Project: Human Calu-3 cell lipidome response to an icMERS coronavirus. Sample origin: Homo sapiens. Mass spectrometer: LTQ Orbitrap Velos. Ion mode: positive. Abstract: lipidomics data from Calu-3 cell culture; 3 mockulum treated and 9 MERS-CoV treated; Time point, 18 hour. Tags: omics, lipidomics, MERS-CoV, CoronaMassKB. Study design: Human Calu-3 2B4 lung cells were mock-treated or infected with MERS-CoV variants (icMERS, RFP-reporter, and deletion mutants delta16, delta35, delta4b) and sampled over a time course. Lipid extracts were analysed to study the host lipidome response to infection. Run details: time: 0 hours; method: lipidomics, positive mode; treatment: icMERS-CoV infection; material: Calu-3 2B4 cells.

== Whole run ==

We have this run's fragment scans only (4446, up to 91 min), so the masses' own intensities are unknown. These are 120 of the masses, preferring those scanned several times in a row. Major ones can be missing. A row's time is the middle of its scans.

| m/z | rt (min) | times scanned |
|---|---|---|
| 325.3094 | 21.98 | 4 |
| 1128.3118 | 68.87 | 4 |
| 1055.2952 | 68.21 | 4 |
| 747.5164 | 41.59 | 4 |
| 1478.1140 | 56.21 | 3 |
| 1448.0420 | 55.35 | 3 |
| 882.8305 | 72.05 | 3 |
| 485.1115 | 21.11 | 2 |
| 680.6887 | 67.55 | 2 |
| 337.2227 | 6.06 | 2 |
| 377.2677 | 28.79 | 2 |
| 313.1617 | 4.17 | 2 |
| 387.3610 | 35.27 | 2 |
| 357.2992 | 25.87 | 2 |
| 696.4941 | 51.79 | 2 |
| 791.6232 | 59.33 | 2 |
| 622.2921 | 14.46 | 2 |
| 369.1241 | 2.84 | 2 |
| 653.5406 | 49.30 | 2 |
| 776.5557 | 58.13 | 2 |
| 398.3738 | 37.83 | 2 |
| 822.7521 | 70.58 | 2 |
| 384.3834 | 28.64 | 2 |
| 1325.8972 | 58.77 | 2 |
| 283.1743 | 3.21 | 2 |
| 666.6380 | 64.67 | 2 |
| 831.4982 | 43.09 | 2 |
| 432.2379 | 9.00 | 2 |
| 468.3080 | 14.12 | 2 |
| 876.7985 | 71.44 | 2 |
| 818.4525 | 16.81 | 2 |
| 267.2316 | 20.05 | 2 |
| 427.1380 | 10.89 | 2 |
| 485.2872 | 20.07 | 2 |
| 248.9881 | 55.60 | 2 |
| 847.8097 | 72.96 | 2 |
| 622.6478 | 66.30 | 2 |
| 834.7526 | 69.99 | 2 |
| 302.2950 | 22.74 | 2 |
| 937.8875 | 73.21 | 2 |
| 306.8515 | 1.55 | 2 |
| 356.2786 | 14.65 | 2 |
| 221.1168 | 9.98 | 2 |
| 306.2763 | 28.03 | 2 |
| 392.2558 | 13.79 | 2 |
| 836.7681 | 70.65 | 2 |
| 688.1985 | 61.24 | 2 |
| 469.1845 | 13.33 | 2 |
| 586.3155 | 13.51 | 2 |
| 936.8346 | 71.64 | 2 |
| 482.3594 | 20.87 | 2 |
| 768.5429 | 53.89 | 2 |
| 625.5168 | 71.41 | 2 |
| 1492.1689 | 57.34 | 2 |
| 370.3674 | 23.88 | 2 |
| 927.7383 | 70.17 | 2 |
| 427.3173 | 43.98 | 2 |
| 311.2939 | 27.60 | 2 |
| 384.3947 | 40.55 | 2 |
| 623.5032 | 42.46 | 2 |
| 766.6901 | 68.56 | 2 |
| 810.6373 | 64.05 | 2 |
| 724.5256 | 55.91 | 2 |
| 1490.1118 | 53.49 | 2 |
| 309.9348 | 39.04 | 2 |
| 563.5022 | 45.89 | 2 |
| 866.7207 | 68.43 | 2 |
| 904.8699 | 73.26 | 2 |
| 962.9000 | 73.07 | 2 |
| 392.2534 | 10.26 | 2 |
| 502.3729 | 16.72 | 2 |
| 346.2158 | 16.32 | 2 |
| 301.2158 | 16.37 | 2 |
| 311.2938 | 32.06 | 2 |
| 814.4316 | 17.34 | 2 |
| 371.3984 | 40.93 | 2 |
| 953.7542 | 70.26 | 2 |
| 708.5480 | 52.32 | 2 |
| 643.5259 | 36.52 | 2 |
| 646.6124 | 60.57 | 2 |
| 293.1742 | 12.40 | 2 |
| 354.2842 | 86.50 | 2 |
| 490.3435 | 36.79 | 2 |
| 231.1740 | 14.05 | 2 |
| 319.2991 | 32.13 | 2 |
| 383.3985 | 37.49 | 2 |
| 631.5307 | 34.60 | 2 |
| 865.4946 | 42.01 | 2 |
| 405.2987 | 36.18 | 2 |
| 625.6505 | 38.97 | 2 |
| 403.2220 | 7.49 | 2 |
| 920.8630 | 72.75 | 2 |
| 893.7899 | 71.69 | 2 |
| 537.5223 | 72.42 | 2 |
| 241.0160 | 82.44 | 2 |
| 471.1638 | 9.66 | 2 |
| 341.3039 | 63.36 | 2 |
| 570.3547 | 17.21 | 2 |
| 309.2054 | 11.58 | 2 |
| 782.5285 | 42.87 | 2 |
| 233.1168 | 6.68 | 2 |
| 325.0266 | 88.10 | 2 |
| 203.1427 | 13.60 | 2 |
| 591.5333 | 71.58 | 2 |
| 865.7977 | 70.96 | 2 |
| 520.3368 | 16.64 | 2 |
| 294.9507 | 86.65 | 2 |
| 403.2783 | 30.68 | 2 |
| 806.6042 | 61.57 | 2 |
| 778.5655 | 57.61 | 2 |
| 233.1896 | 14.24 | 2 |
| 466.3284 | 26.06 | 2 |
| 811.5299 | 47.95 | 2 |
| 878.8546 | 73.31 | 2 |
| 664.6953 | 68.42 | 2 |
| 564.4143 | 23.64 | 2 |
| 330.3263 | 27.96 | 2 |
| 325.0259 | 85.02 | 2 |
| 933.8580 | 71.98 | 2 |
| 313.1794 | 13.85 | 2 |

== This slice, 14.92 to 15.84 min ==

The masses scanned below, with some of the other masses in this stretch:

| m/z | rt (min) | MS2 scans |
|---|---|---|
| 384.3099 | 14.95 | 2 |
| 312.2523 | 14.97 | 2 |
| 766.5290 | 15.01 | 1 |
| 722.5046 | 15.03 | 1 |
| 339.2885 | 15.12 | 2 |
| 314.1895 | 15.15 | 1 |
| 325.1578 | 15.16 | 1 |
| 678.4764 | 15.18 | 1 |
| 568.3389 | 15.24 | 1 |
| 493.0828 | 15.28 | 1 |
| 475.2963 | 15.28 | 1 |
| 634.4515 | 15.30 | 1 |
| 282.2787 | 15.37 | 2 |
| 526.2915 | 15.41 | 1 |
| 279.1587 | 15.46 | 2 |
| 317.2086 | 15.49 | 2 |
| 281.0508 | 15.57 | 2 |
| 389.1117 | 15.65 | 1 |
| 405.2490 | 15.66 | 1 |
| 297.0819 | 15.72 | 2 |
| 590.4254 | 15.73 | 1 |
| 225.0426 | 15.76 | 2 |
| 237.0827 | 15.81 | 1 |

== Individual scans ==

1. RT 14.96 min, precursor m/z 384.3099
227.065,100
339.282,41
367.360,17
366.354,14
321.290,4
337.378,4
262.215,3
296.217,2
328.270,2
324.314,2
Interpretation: Best ion formula, uncertain: C22H42NO4+. This scan alone may not settle the call. Much of the strong signal is not assigned to this ion.

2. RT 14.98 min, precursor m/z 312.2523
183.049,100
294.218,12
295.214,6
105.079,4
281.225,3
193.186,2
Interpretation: Best ion formula, uncertain: C18H34NO3+. This scan alone may not settle the call. Much of the strong signal is not assigned to this ion.

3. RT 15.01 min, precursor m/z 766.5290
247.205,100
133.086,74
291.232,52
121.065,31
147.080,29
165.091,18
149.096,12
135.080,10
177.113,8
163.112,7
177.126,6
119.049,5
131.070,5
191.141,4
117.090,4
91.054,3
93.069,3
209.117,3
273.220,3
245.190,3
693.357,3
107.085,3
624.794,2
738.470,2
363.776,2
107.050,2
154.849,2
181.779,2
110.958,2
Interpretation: [M+NH4]+ of C39H72O13; a weak lead is CCCCCCCCCc1ccc(OCCOCCOCCOCCOCCOCCOCCOCCOCCOCCOCCOCCO)cc1 or something close to it. Class: Phenol ethers.
Peaks:
119.049: C8H7O+
121.065: C8H9O+
131.070: C6H11O3+
133.086: C6H13O3+
135.080: C9H11O+
147.080: C10H11O+
149.096: C10H13O+
163.112: C11H15O+
165.091: C10H13O2+
177.126: C12H17O+
247.205: C17H27O+
291.232: C19H31O2+
Chance of each structure for C39H72O13 [M+NH4]+:
0.36 CCCCCCCCCc1ccc(OCCOCCOCCOCCOCCOCCOCCOCCOCCOCCOCCOCCO)cc1
0.04 CCC(C)CCC(CC)c1ccc(OCCOCCOCCOCCOCCOCCOCCOCCOCCOCCOCCOCCO)cc1
0.03 CCCCCCC(C)(C)c1ccc(OCCOCCOCCOCCOCCOCCOCCOCCOCCOCCOCCOCCO)cc1
0.57 not listed

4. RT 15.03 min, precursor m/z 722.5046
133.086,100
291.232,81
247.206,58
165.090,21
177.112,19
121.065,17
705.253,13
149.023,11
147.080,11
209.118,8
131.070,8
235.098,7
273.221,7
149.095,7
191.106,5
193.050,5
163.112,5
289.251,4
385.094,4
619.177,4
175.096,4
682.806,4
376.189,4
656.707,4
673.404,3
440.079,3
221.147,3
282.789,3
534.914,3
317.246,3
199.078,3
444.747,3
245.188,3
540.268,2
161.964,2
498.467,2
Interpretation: [M+NH4]+ of C37H68O12; a weak lead is CCCCCCCCCc1ccc(OCCOCCOCCOCCOCCOCCOCCOCCOCCOCCOCCO)cc1 or something close to it.
Peaks:
121.065: C8H9O+
131.070: C6H11O3+
133.086: C6H13O3+
147.080: C10H11O+
149.023: C8H5O3+
149.095: C10H13O+
163.112: C11H15O+
165.090: C10H13O2+
175.096: C8H15O4+
177.112: C8H17O4+
191.106: C12H15O2+
193.050: C10H9O4+
209.118: C12H17O3+
247.206: C17H27O+
273.221: C19H29O+
289.251: C20H33O+
291.232: C19H31O2+
Chance of each structure for C37H68O12 [M+NH4]+:
0.39 CCCCCCCCCc1ccc(OCCOCCOCCOCCOCCOCCOCCOCCOCCOCCOCCO)cc1
0.05 CCCCCCC(C)(C)c1ccc(OCCOCCOCCOCCOCCOCCOCCOCCOCCOCCOCCO)cc1
0.05 CCC(C)CCC(CC)c1ccc(OCCOCCOCCOCCOCCOCCOCCOCCOCCOCCOCCO)cc1
0.04 CCCCCC(C)(CC)c1ccc(OCCOCCOCCOCCOCCOCCOCCOCCOCCOCCOCCO)cc1
0.47 not listed

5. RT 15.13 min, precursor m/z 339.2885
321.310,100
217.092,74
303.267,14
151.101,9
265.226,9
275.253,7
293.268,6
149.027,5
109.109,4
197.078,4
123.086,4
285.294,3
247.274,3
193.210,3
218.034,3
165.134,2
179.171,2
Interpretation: Composition C21H39O3+; not identified further. This scan alone may not settle the call. Much of the strong signal is not assigned to this ion.

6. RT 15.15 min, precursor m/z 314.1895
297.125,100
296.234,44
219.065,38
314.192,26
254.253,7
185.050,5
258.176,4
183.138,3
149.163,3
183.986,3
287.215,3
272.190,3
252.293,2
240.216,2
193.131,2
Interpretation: Best ion formula, uncertain: C23H24N+. This ion alone may not settle the call. Much of the strong signal is not assigned to this ion.

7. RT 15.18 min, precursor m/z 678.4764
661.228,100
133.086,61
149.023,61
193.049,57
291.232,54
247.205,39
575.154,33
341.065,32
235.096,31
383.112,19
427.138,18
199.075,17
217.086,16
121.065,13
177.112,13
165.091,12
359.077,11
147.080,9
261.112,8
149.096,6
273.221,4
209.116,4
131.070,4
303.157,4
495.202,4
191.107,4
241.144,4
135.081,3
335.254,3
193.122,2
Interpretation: Composition C35H68NO11+; not identified further. Class: Phenol ethers.
Peaks:
121.065: C8H9O+
133.086: C6H13O3+
147.080: C10H11O+
149.023: C8H5O3+
149.096: C10H13O+
165.091: C10H13O2+
177.112: C8H17O4+
193.049: C10H9O4+
199.075: C13H11O2+
209.116: C12H17O3+
217.086: C13H13O3+
235.096: C13H15O4+
247.205: C17H27O+
261.112: C15H17O4+
273.221: C19H29O+
291.232: C19H31O2+

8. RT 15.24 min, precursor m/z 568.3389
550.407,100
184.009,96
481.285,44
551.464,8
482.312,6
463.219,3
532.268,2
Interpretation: Best ion formula, uncertain: C30H51NO7P+. This scan alone may not settle the call. Much of the strong signal is not assigned to this ion.

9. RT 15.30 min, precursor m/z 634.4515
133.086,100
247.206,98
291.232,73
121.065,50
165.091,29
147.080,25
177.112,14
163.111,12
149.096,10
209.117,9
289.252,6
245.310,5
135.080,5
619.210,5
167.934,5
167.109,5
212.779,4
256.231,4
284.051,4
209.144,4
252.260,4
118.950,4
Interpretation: [M+NH4]+ of C33H60O10; best candidate, uncertain: Nonoxynol-9, CCCCCCCCCc1ccc(OCCOCCOCCOCCOCCOCCOCCOCCOCCO)cc1.
Peaks:
121.065: C8H9O+
133.086: C6H13O3+
135.080: C9H11O+
147.080: C10H11O+
149.096: C10H13O+
163.111: C11H15O+
165.091: C10H13O2+
177.112: C8H17O4+
209.117: C12H17O3+
247.206: C17H27O+
289.252: C20H33O+
291.232: C19H31O2+
Chance of each structure for C33H60O10 [M+NH4]+:
0.65 Nonoxynol-9, CCCCCCCCCc1ccc(OCCOCCOCCOCCOCCOCCOCCOCCOCCO)cc1
0.06 CCC(C)CC(C)(CC)c1ccc(OCCOCCOCCOCCOCCOCCOCCOCCOCCO)cc1
0.05 CCC(C)CCC(CC)c1ccc(OCCOCCOCCOCCOCCOCCOCCOCCOCCO)cc1
0.04 CCCCCCC(C)(C)c1ccc(OCCOCCOCCOCCOCCOCCOCCOCCOCCO)cc1
0.20 not listed

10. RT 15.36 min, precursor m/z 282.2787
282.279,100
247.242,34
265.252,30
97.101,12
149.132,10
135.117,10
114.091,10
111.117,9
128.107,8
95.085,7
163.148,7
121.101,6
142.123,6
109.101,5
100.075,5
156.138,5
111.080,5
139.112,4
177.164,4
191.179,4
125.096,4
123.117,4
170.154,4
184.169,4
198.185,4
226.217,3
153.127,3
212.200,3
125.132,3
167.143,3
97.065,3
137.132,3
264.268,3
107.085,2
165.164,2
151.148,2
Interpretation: Tentatively the lipid FA 18:1 amide (C18H35NO, [M+H]+).
Peaks:
95.085: C7H11+
97.065: C6H9O+
97.101: C7H13+
100.075: C5H10NO+
107.085: C8H11+
109.101: C8H13+
111.080: C7H11O+
111.117: C8H15+
114.091: C6H12NO+
121.101: C9H13+
123.117: C9H15+
125.096: C8H13O+
125.132: C9H17+
128.107: C7H14NO+
135.117: C10H15+
137.132: C10H17+
139.112: C9H15O+
142.123: C8H16NO+
149.132: C11H17+
151.148: C11H19+
153.127: C10H17O+
156.138: C9H18NO+
165.164: C12H21+
167.143: C11H19O+
170.154: C10H20NO+
184.169: C11H22NO+ (loss of C7H14)
198.185: C12H24NO+ (loss of C6H12)
212.200: C13H26NO+ (loss of C5H10)
226.217: C14H28NO+ (loss of C4H8)
247.242: C18H31+ (loss of H2O + NH3)
264.268: C18H34N+ (loss of H2O)
265.252: C18H33O+ (loss of NH3)
282.279: precursor

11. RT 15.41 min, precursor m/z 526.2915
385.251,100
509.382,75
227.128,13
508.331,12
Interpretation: Best ion formula, uncertain: C27H45NO7P+.
Peaks:
227.128: C12H19O4+

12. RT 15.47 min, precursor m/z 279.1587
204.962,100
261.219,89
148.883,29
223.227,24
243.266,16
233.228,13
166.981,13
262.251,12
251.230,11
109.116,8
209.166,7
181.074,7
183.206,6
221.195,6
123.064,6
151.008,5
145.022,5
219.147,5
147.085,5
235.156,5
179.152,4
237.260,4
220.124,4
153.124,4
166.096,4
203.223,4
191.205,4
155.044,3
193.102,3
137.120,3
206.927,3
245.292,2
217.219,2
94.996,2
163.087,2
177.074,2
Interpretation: Composition C16H23O4+; not identified further. This scan alone may not settle the call. Much of the strong signal is not assigned to this ion.

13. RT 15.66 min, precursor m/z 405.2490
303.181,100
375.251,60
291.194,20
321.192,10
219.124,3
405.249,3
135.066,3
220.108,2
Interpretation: Formula candidates: C21H33N4O4+ 0.37.

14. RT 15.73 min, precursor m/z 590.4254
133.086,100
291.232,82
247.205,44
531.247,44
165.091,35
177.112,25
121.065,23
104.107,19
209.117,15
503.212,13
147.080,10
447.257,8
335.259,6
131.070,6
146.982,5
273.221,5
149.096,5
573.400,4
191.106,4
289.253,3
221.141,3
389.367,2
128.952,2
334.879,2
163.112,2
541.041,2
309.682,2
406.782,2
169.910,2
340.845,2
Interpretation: [M+NH4]+ of C31H56O9; a weak lead is CCCCCCCCCc1ccc(OCCOCCOCCOCCOCCOCCOCCOCCO)cc1 or something close to it.
Peaks:
121.065: C8H9O+
131.070: C6H11O3+
147.080: C10H11O+
149.096: C10H13O+
165.091: C10H13O2+
209.117: C12H17O3+
247.205: C17H27O+
273.221: C19H29O+
291.232: C19H31O2+
447.257: C22H39O9+
Chance of each structure for C31H56O9 [M+NH4]+:
0.40 CCCCCCCCCc1ccc(OCCOCCOCCOCCOCCOCCOCCOCCO)cc1
0.08 CCCCCCC(C)(C)c1ccc(OCCOCCOCCOCCOCCOCCOCCOCCO)cc1
0.04 CCCCC(CCCC)c1ccc(OCCOCCOCCOCCOCCOCCOCCOCCO)cc1
0.04 CCC(C)CCC(CC)c1ccc(OCCOCCOCCOCCOCCOCCOCCOCCO)cc1
0.44 not listed

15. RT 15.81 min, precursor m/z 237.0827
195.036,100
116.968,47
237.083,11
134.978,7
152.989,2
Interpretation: Reads as inorganic or metal-containing ion.

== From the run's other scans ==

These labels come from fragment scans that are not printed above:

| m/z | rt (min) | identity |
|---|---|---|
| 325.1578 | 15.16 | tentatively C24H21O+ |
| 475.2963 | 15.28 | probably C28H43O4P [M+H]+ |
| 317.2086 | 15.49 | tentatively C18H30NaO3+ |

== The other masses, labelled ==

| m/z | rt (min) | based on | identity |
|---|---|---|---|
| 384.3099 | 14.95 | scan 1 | tentatively C22H42NO4+ (the spectrum may be mixed) |
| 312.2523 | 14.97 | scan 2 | tentatively C18H34NO3+ (the spectrum may be mixed) |
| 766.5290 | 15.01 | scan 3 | tentatively CCCCCCCCCc1ccc(OCCOCCOCCOCCOCCOCCOCCOCCOCCOCCOCCOCCO)cc1 or an isomer, C39H72O13 [M+NH4]+, usually a lab contaminant |
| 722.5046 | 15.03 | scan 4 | tentatively CCCCCCCCCc1ccc(OCCOCCOCCOCCOCCOCCOCCOCCOCCOCCOCCO)cc1 or an isomer, C37H68O12 [M+NH4]+, usually a lab contaminant |
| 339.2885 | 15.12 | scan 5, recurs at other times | probably C21H39O3+ (the spectrum may be mixed) (perhaps background, or a peak's tail) |
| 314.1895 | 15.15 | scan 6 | tentatively C23H24N+ (the spectrum may be mixed) |
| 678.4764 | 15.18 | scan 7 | C35H68NO11+, in a PEG-type series, so probably a contaminant |
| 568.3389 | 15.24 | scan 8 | tentatively C30H51NO7P+ (the spectrum may be mixed) |
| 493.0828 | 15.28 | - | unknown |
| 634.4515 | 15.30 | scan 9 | tentatively Nonoxynol-9, C33H60O10 [M+NH4]+, usually a lab contaminant |
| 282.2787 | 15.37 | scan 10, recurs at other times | tentatively FA 18:1 amide, C18H35NO [M+H]+, usually a lab contaminant (perhaps background, or a peak's tail) |
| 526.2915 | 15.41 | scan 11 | tentatively C27H45NO7P+ |
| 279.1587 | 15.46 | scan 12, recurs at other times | probably C16H23O4+ (the spectrum may be mixed) (perhaps background, or a peak's tail) |
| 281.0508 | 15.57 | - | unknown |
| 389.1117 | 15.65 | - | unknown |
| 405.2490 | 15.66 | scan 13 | unknown |
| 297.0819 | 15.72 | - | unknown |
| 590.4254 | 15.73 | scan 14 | tentatively CCCCCCCCCc1ccc(OCCOCCOCCOCCOCCOCCOCCOCCO)cc1 or an isomer, C31H56O9 [M+NH4]+, usually a lab contaminant |
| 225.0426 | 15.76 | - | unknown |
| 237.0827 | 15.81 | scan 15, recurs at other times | probably an inorganic or metal-containing ion (perhaps background, or a peak's tail) |